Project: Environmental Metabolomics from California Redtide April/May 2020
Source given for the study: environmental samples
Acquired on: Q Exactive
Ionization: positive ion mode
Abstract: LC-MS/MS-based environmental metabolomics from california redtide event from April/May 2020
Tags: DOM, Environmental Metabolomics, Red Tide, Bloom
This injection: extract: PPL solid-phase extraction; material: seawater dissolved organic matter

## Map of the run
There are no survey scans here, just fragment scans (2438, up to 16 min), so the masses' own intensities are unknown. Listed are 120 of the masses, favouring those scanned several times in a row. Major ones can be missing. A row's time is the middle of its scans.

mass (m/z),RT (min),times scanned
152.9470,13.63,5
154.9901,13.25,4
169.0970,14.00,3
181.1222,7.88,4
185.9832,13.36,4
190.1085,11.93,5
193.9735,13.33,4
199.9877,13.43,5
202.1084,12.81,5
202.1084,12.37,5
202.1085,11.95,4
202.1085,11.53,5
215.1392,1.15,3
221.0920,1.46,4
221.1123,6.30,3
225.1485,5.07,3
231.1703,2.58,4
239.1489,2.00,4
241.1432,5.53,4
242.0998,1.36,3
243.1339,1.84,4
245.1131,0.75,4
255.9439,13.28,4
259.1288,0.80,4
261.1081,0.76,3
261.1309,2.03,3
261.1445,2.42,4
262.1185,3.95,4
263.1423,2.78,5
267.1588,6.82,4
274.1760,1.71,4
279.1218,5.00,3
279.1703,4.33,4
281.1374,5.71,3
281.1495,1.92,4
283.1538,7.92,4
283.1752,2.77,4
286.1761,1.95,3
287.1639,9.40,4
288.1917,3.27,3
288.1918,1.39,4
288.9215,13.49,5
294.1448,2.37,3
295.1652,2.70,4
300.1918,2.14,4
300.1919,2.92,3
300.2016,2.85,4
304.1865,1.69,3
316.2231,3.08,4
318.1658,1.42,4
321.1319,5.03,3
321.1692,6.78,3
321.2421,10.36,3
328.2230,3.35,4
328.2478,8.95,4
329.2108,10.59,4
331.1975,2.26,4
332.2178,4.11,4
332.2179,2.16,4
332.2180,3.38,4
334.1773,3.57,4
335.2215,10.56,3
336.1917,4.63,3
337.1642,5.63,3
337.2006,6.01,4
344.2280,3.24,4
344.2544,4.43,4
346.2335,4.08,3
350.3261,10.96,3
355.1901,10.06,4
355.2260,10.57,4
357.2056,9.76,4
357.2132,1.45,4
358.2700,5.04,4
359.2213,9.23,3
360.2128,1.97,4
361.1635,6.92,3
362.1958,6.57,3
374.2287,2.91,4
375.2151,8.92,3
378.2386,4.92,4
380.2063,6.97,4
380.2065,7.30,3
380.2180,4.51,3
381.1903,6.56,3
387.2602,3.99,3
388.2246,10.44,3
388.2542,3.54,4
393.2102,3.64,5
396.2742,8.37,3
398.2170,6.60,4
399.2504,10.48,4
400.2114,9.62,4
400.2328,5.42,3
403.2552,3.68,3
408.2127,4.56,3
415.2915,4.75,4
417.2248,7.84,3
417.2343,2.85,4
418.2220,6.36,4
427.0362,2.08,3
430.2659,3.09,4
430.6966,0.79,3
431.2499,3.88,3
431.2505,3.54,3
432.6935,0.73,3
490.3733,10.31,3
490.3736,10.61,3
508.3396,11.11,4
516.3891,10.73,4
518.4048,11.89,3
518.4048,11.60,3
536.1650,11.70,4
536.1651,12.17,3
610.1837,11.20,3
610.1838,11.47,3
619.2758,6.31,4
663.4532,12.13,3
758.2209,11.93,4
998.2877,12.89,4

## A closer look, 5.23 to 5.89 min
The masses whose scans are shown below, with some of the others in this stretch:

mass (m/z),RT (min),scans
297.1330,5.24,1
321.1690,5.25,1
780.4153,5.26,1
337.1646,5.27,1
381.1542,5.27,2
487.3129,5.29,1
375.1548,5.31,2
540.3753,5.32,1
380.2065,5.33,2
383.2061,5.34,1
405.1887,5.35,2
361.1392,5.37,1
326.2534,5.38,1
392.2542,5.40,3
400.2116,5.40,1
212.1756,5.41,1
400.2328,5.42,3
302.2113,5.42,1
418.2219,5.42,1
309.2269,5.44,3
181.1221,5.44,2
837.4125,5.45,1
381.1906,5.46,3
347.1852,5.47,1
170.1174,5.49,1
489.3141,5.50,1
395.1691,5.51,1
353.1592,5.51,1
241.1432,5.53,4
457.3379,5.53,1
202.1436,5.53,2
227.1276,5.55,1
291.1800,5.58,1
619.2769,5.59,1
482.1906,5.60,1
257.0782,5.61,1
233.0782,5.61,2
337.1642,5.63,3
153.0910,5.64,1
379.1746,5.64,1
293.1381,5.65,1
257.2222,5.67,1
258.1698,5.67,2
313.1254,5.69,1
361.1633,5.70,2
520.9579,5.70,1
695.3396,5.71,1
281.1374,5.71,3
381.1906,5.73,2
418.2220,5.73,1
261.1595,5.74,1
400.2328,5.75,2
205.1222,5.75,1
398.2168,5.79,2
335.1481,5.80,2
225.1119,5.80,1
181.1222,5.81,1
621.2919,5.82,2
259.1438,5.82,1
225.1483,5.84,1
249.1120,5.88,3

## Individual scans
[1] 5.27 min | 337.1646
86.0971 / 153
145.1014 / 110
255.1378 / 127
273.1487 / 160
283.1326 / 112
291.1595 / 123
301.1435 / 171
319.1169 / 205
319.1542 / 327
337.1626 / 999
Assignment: Neutral losses: H2O to 319.1542, 2 H2O to 301.1435, CH2O2 to 291.1595, CH2O2 + H2O to 273.1487. Fragments with one fitting formula: 145.1014 C11H13+, 86.0971 C5H12N+. Often a marker: 86.0971 (leucine or isoleucine immonium); isomers are possible.

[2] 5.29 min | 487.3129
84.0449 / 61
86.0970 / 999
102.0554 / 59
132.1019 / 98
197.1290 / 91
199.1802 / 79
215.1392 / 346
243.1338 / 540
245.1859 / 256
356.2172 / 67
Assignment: Likely formula C23H42N4O7 ([M+H]+, ion C23H43N4O7+). (p = 0.98).
Assigned peaks:
  356.2172: C17H30N3O5+
  245.1859: C12H25N2O3+
  243.1338: C11H19N2O4+
  215.1392: C10H19N2O3+
  199.1802: C11H23N2O+
  197.1290: C10H17N2O2+
  132.1019: C6H14NO2+
  102.0554: C4H8NO2+
  86.0970: C5H12N+
  84.0449: C4H6NO+

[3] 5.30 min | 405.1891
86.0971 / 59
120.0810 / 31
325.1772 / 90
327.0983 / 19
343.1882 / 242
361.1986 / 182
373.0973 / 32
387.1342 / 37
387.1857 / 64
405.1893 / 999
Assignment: Fragments with one fitting formula: 120.0810 C8H10N+, 86.0971 C5H12N+. Often a marker: 86.0971 (leucine or isoleucine immonium); isomers are possible.

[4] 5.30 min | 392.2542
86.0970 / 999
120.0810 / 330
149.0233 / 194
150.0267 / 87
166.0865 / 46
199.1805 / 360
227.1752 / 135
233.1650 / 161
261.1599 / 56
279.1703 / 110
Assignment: Tentatively Leu-Leu-Phe, CC(C)CC(N)C(=O)NC(CC(C)C)C(=O)NC(Cc1ccccc1)C(=O)O or a related isomer (C21H33N3O4, [M+H]+). (p = 0.52).
Assigned peaks:
  279.1703: C15H23N2O3+
  261.1599: C15H21N2O2+
  233.1650: C14H21N2O+
  227.1752: C12H23N2O2+
  199.1805: C11H23N2O+
  166.0865: C9H12NO2+
  149.0233: C8H5O3+
  120.0810: C8H10N+
  86.0970: C5H12N+
Candidates for C21H33N3O4 [M+H]+, with the chance of each:
  Leu-Leu-Phe, CC(C)CC(N)C(=O)NC(CC(C)C)C(=O)NC(Cc1ccccc1)C(=O)O, p=21%
  Ile-Leu-Phe, CCC(C)C(N)C(=O)NC(CC(C)C)C(=O)NC(Cc1ccccc1)C(=O)O, p=5%
  Leu-Ile-Phe, CCC(C)C(NC(=O)C(N)CC(C)C)C(=O)NC(Cc1ccccc1)C(=O)O, p=5%
  Ile-Ile-Phe, CCC(C)C(N)C(=O)NC(C(=O)NC(Cc1ccccc1)C(=O)O)C(C)CC, p=4%
  not listed, p=65%

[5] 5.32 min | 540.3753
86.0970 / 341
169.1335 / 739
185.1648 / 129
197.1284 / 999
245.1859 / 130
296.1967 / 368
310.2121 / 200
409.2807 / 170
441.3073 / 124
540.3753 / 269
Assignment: Likely formula C27H49N5O6 ([M+H]+, ion C27H50N5O6+). (p = 0.99). Likely class: Polypeptides.
Assigned peaks:
  540.3753: C27H50N5O6+ (precursor)
  441.3073: C22H41N4O5+ (loss of C5H9NO)
  409.2807: C21H37N4O4+
  310.2121: C16H28N3O3+
  296.1967: C15H26N3O3+
  245.1859: C12H25N2O3+
  197.1284: C10H17N2O2+
  185.1648: C10H21N2O+
  169.1335: C9H17N2O+
  86.0970: C5H12N+

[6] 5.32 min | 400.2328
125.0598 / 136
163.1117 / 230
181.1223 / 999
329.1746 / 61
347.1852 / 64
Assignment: Likely formula C20H30O7 ([M+NH4]+, ion C20H34NO7+). A better scan would help confirm this. (p = 0.74).
Assigned peaks:
  347.1852: C20H27O5+ (loss of 2 H2O + NH3)
  329.1746: C20H25O4+
  181.1223: C11H17O2+
  163.1117: C11H15O+
  125.0598: C7H9O2+

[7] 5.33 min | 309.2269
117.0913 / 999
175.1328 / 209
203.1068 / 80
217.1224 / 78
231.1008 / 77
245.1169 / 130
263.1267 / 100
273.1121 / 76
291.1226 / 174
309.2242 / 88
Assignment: Likely formula C15H32O6 ([M+H]+, ion C15H33O6+). (p = 0.96).
Assigned peaks:
  309.2242: C15H33O6+ (precursor)
  175.1328: C9H19O3+
  117.0913: C6H13O2+

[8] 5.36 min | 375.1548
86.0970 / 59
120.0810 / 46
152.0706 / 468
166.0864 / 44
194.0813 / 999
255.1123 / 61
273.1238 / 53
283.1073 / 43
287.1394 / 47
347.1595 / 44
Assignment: Likely formula C19H22N2O6 ([M+H]+, ion C19H23N2O6+). (p = 0.78).
Assigned peaks:
  347.1595: C18H23N2O5+ (loss of CO)
  287.1394: C16H19N2O3+ (loss of C3H4O3)
  283.1073: C16H15N2O3+ (loss of C3H8O3)
  273.1238: C15H17N2O3+
  255.1123: C15H15N2O2+
  194.0813: C10H12NO3+
  166.0864: C9H12NO2+
  152.0706: C8H10NO2+
  120.0810: C8H10N+
  86.0970: C5H12N+
Candidates for C19H22N2O6 [M+H]+, with the chance of each:
  Cc1c(C=O)[nH]c(Cc2[nH]c(C=O)c(C)c2CCC(=O)O)c1CCC(=O)O, p=46%
  Cc1c(Cc2[nH]c(C=O)c(CCC(=O)O)c2C)[nH]c(C=O)c1CCC(=O)O (in silico), p=3%
  not listed, p=51%

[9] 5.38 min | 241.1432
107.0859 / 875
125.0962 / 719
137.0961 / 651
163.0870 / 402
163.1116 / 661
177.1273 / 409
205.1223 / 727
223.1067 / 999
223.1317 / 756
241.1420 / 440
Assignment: Likely formula C13H20O4 ([M+H]+, ion C13H21O4+). (p = 0.78).
Assigned peaks:
  241.1420: C13H21O4+ (precursor)
  205.1223: C13H17O2+ (loss of 2 H2O)
  177.1273: C12H17O+ (loss of CH2O2 + H2O)
  163.1116: C11H15O+ (loss of C2H6O3)
  137.0961: C9H13O+
  125.0962: C8H13O+
  107.0859: C8H11+

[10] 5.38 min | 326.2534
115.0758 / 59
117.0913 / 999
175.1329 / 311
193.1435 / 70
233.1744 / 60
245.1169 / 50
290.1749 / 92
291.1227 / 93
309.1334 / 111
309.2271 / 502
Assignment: Appears at about the same time as scan 7, and the two masses fit one molecule, C15H32O6, as [M+H]+ there and [M+NH4]+ here. So this ion is probably C15H36NO6+.
Assigned peaks:
  309.2271: C15H33O6+ (loss of NH3)
  233.1744: C12H25O4+
  193.1435: C9H21O4+
  175.1329: C9H19O3+
  117.0913: C6H13O2+
  115.0758: C6H11O2+

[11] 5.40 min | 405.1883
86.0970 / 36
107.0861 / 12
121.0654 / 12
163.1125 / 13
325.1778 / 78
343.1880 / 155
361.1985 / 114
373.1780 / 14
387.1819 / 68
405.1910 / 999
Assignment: Elutes with scan 6, and the two masses fit one molecule, C20H30O7, as [M+NH4]+ there and [M+Na]+ here. Going by this scan only: Neutral losses: CO2 to 361.1985. Fragments with one fitting formula: 163.1125 C11H15O+, 121.0654 C8H9O+, 107.0861 C8H11+, 86.0970 C5H12N+. Often a marker: 86.0970 (leucine or isoleucine immonium); isomers are possible.

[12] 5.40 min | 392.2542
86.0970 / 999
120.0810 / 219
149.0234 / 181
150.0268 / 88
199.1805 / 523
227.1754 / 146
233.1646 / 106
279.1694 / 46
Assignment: Tentatively Leu-Leu-Phe, CC(C)CC(N)C(=O)NC(CC(C)C)C(=O)NC(Cc1ccccc1)C(=O)O or a related isomer (C21H33N3O4, [M+H]+). (p = 0.52). Likely class: Polypeptides.
Assigned peaks:
  233.1646: C14H21N2O+
  227.1754: C12H23N2O2+
  199.1805: C11H23N2O+
  149.0234: C8H5O3+
  120.0810: C8H10N+
  86.0970: C5H12N+
Candidates for C21H33N3O4 [M+H]+, with the chance of each:
  Leu-Leu-Phe, CC(C)CC(N)C(=O)NC(CC(C)C)C(=O)NC(Cc1ccccc1)C(=O)O, p=21%
  Ile-Leu-Phe, CCC(C)C(N)C(=O)NC(CC(C)C)C(=O)NC(Cc1ccccc1)C(=O)O, p=5%
  Leu-Ile-Phe, CCC(C)C(NC(=O)C(N)CC(C)C)C(=O)NC(Cc1ccccc1)C(=O)O, p=5%
  Ile-Ile-Phe, CCC(C)C(N)C(=O)NC(C(=O)NC(Cc1ccccc1)C(=O)O)C(C)CC, p=4%
  not listed, p=65%

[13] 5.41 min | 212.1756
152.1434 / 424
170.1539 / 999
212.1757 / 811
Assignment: Likely formula C11H21N3O ([M+H]+, ion C11H22N3O+). (p = 0.82).
Assigned peaks:
  212.1757: C11H22N3O+ (precursor)
  170.1539: C10H20NO+ (loss of CH2N2)
  152.1434: C10H18N+ (loss of CH4N2O)

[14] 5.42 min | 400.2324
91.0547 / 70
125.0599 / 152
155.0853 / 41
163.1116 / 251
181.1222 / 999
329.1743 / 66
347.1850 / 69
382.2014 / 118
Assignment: Likely formula C20H30O7 ([M+NH4]+, ion C20H34NO7+). (p = 0.82).
Assigned peaks:
  347.1850: C20H27O5+ (loss of 2 H2O + NH3)
  329.1743: C20H25O4+
  181.1222: C11H17O2+
  163.1116: C11H15O+
  155.0853: C12H11+
  125.0599: C7H9O2+
  91.0547: C7H7+

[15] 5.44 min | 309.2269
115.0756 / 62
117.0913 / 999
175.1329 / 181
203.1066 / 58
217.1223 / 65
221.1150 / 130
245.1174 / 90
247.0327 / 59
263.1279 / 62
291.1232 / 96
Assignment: Likely formula C15H32O6 ([M+H]+, ion C15H33O6+). (p = 0.75).
Assigned peaks:
  175.1329: C9H19O3+
  117.0913: C6H13O2+
  115.0756: C6H11O2+
Candidates for C15H32O6 [M+H]+, with the chance of each:
  PPG (5), CC(O)COC(C)COC(C)COC(C)COC(C)CO, p=41%
  CC(O)COC(C)COCC(C)OCC(C)OCC(C)O, p=13%
  CC(O)COCC(C)OC(C)COCC(C)OC(C)CO, p=5%
  not listed, p=41%

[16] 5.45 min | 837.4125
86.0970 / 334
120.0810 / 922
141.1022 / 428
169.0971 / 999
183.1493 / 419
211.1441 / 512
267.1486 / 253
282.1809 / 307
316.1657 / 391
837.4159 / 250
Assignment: Likely formula C41H56N8O11 ([M+H]+, ion C41H57N8O11+). (p = 0.94).
Assigned peaks:
  837.4159: C41H57N8O11+ (precursor)
  316.1657: C17H22N3O3+
  282.1809: C14H24N3O3+
  211.1441: C11H19N2O2+
  183.1493: C10H19N2O+
  169.0971: C8H13N2O2+
  141.1022: C7H13N2O+
  120.0810: C8H10N+
  86.0970: C5H12N+

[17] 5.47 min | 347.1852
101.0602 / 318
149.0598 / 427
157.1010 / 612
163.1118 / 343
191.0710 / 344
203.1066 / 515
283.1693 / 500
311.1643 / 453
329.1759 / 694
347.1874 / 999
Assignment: Neutral losses: H2O to 329.1759, 2 H2O to 311.1643, CH2O2 + H2O to 283.1693. Fragments with one fitting formula: 163.1118 C11H15O+, 157.1010 C12H13+, 101.0602 C5H9O2+.

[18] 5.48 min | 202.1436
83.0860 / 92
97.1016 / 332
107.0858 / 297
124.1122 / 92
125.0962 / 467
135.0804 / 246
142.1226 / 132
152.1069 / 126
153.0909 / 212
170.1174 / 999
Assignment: Ion formula C10H20NO3+; adduct and structure open. (p = 1.00). Likely class: Fatty Acyls.
Assigned peaks:
  170.1174: C9H16NO2+ (loss of CH4O)
  153.0909: C9H13O2+
  152.1069: C9H14NO+
  142.1226: C8H16NO+ (loss of C2H4O2)
  135.0804: C9H11O+
  125.0962: C8H13O+ (loss of C2H7NO2)
  124.1122: C8H14N+ (loss of C2H6O3)
  107.0858: C8H11+
  97.1016: C7H13+
  83.0860: C6H11+

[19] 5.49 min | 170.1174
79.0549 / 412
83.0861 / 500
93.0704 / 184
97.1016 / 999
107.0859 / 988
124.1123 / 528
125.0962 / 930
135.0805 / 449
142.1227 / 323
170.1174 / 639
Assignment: Ion formula C9H16NO2+; adduct and structure open. Possibly formed in the source. (p = 1.00).
Assigned peaks:
  170.1174: C9H16NO2+ (precursor)
  142.1227: C8H16NO+ (loss of CO)
  135.0805: C9H11O+ (loss of H2O + NH3)
  125.0962: C8H13O+ (loss of CH3NO)
  124.1123: C8H14N+ (loss of CH2O2)
  107.0859: C8H11+ (loss of CH5NO2)
  97.1016: C7H13+ (loss of C2H3NO2)
  93.0704: C7H9+ (loss of C2H7NO2)
  83.0861: C6H11+ (loss of C3H5NO2)
  79.0549: C6H7+ (loss of C3H9NO2)

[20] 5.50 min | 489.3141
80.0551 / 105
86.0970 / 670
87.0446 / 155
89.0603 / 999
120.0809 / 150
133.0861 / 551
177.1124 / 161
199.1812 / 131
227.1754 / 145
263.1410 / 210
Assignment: Fragments with one fitting formula: 133.0861 C6H13O3+, 120.0809 C8H10N+, 89.0603 C4H9O2+, 87.0446 C4H7O2+, 86.0970 C5H12N+. Often a marker: 133.0861 (polyethylene glycol unit), 120.0809 (phenylalanine immonium), 89.0603 (polyethylene glycol unit); isomers are possible.

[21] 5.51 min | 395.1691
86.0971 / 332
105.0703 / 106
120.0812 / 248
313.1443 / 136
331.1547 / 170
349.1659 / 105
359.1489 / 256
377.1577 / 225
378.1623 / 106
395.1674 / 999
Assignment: Neutral losses: 2 H2O to 359.1489, CH2O2 + H2O to 331.1547. Fragments with one fitting formula: 120.0812 C8H10N+, 105.0703 C8H9+, 86.0971 C5H12N+. Often a marker: 120.0812 (phenylalanine immonium), 86.0971 (leucine or isoleucine immonium); isomers are possible. Formula candidates: C19H24N4NaO4+ 0.11.

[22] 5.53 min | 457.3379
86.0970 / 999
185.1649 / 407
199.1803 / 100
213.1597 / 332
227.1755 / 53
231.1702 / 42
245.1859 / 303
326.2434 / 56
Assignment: Likely formula C23H44N4O5 ([M+H]+, ion C23H45N4O5+). (p = 0.96).
Assigned peaks:
  326.2434: C17H32N3O3+
  245.1859: C12H25N2O3+
  231.1702: C11H23N2O3+
  227.1755: C12H23N2O2+
  213.1597: C11H21N2O2+
  199.1803: C11H23N2O+
  185.1649: C10H21N2O+
  86.0970: C5H12N+

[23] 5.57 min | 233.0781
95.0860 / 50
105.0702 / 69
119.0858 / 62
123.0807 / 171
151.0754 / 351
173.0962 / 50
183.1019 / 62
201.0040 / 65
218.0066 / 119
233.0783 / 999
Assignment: Best ion formula, uncertain: C11H14NaO4+. (p = 0.50).
Assigned peaks:
  233.0783: C11H14NaO4+ (precursor)
  151.0754: C9H11O2+ (loss of C2H3NaO2)
  123.0807: C8H11O+
  119.0858: C9H11+
  105.0702: C8H9+
  95.0860: C7H11+

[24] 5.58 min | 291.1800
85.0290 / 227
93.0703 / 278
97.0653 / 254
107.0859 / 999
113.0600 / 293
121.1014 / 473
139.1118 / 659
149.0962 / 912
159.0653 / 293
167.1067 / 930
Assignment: Likely formula C14H26O6 ([M+H]+, ion C14H27O6+). (p = 0.88).
Assigned peaks:
  159.0653: C7H11O4+
  149.0962: C10H13O+
  139.1118: C9H15O+
  121.1014: C9H13+
  113.0600: C6H9O2+
  107.0859: C8H11+
  97.0653: C6H9O+
  93.0703: C7H9+
  85.0290: C4H5O2+

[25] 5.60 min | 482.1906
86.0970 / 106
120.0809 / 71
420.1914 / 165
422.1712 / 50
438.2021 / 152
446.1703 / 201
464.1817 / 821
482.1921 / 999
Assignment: Likely formula C25H27N3O7 ([M+H]+, ion C25H28N3O7+). (p = 0.72).
Assigned peaks:
  482.1921: C25H28N3O7+ (precursor)
  464.1817: C25H26N3O6+ (loss of H2O)
  446.1703: C25H24N3O5+ (loss of 2 H2O)
  438.2021: C24H28N3O5+ (loss of CO2)
  422.1712: C23H24N3O5+ (loss of C2H4O2)
  420.1914: C24H26N3O4+ (loss of CH2O3)
  120.0809: C8H10N+
  86.0970: C5H12N+

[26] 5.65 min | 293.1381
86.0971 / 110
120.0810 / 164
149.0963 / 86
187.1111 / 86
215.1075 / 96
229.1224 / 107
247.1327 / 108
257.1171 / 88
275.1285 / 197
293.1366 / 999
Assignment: Neutral losses: H2O to 275.1285, 2 H2O to 257.1171, CH2O2 to 247.1327, CH2O2 + H2O to 229.1224. Fragments with one fitting formula: 149.0963 C10H13O+, 120.0810 C8H10N+, 86.0971 C5H12N+. Often a marker: 120.0810 (phenylalanine immonium), 86.0971 (leucine or isoleucine immonium); isomers are possible.

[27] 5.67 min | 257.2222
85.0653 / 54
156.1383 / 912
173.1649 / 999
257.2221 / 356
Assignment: Likely formula C14H28N2O2 ([M+H]+, ion C14H29N2O2+). (p = 0.99).
Assigned peaks:
  257.2221: C14H29N2O2+ (precursor)
  173.1649: C9H21N2O+ (loss of C5H8O)
  156.1383: C9H18NO+
  85.0653: C5H9O+
Candidates for C14H28N2O2 [M+H]+, with the chance of each:
  3-methyl-N-[4-(3-methylbutanoylamino)butyl]butanamide, CC(C)CC(=O)NCCCCNC(=O)CC(C)C, p=10%
  not listed, p=90%

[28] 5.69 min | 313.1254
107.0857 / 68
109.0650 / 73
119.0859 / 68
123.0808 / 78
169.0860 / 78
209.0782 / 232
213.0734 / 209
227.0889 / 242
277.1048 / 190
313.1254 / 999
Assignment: Neutral losses: 2 H2O to 277.1048. Fragments with one fitting formula: 123.0808 C8H11O+, 119.0859 C9H11+, 109.0650 C7H9O+, 107.0857 C8H11+.

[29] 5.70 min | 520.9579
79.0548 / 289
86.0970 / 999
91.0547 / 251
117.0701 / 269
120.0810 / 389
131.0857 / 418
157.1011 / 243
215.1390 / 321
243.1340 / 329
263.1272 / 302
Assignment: Fragments with one fitting formula: 157.1011 C12H13+, 131.0857 C10H11+, 120.0810 C8H10N+, 117.0701 C9H9+, 91.0547 C7H7+, 86.0970 C5H12N+, 79.0548 C6H7+. Often a marker: 120.0810 (phenylalanine immonium), 91.0547 (benzyl or tropylium), 86.0970 (leucine or isoleucine immonium); isomers are possible.

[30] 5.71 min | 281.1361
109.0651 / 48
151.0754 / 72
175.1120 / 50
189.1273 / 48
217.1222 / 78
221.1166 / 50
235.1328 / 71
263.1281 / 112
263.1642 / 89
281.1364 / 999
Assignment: Ion formula C13H22NaO5+; adduct and structure open. This ion alone may not settle the call. (p = 0.91).
Assigned peaks:
  281.1364: C13H22NaO5+ (precursor)
  221.1166: C13H17O3+
  189.1273: C13H17O+
  175.1120: C12H15O+
  151.0754: C9H11O2+
  109.0651: C7H9O+

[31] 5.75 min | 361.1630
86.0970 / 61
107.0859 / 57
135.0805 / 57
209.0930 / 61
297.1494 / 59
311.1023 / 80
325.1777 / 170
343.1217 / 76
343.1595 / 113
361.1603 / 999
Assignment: Fragments with one fitting formula: 135.0805 C9H11O+, 107.0859 C8H11+, 86.0970 C5H12N+. Often a marker: 86.0970 (leucine or isoleucine immonium); isomers are possible.

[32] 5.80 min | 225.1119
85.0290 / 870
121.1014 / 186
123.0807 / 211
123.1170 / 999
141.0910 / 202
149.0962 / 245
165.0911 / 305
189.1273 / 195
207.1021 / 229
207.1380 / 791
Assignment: Likely formula C12H16O4 ([M+H]+, ion C12H17O4+). (p = 0.84).
Assigned peaks:
  207.1021: C12H15O3+ (loss of H2O)
  165.0911: C10H13O2+ (loss of C2H4O2)
  149.0962: C10H13O+ (loss of C2H4O3)
  141.0910: C8H13O2+ (loss of C4H4O2)
  123.1170: C9H15+
  123.0807: C8H11O+
  121.1014: C9H13+
  85.0290: C4H5O2+

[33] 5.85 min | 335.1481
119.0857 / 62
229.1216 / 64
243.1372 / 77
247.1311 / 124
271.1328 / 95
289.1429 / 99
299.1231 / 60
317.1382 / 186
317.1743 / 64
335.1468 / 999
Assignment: Neutral losses: H2O to 317.1382, CH2O2 to 289.1429, CH2O2 + H2O to 271.1328. Fragments with one fitting formula: 119.0857 C9H11+.

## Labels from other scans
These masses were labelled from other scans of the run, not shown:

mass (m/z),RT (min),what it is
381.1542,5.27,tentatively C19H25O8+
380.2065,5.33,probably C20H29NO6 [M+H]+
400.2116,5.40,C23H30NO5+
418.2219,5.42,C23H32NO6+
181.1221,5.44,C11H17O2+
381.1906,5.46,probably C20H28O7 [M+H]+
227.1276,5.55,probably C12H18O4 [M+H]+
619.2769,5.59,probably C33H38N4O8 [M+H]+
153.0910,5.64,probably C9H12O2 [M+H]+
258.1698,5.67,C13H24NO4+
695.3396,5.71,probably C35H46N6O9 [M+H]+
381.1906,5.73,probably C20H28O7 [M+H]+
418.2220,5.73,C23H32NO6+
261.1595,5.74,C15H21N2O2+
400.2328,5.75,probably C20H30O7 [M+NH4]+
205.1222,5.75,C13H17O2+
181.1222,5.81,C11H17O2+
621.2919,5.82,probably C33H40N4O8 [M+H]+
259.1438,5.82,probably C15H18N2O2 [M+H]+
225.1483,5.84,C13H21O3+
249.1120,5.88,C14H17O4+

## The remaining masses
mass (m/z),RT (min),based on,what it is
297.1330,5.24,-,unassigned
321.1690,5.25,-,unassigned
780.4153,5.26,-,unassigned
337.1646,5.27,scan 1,unassigned
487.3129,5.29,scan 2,probably C23H42N4O7 [M+H]+
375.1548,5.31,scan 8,probably C19H22N2O6 [M+H]+
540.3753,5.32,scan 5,probably C27H49N5O6 [M+H]+
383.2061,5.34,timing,probably [M+H]+ of the molecule that gives 400.2328 (C20H30O7)
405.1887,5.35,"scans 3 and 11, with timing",probably [M+Na]+ of the molecule that gives 400.2328 (C20H30O7)
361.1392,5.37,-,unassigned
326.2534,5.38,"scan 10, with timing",probably [M+NH4]+ of the molecule that gives 309.2269 (C15H32O6)
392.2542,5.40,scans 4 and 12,"tentatively Leu-Leu-Phe or an isomer, C21H33N3O4 [M+H]+"
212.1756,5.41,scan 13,probably C11H21N3O [M+H]+
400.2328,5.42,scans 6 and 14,probably C20H30O7 [M+NH4]+
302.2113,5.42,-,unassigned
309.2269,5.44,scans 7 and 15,probably C15H32O6 [M+H]+
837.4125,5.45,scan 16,probably C41H56N8O11 [M+H]+
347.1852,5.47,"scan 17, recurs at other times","unassigned (perhaps background, or a peak's tail)"
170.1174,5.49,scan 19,C9H16NO2+
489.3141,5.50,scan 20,unassigned
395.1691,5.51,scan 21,unassigned
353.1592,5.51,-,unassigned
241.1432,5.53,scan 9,probably C13H20O4 [M+H]+
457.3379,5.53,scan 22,probably C23H44N4O5 [M+H]+
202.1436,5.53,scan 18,C10H20NO3+
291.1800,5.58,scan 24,probably C14H26O6 [M+H]+
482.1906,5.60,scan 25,probably C25H27N3O7 [M+H]+
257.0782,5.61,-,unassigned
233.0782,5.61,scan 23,tentatively C11H14NaO4+
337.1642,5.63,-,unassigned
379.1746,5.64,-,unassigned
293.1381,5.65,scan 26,unassigned
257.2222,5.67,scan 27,probably C14H28N2O2 [M+H]+
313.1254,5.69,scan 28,unassigned
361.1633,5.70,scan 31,unassigned
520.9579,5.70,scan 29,unassigned
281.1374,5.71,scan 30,probably C13H22NaO5+
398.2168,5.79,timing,probably [M+NH4]+ of the molecule that gives 381.1906 (C20H28O7)
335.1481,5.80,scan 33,unassigned
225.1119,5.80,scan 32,probably C12H16O4 [M+H]+

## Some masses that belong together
- At 5.42 min, 3 masses probably come from one molecule, C20H30O7: 400.2328 [M+NH4]+, 383.2061 [M+H]+ and 405.1887 [M+Na]+.
- At 5.44 min, 2 masses probably come from one molecule, C15H32O6: 309.2269 [M+H]+ and 326.2534 [M+NH4]+.
- At 5.73 min, 2 masses probably come from one molecule, C20H28O7: 381.1906 [M+H]+ and 398.2168 [M+NH4]+.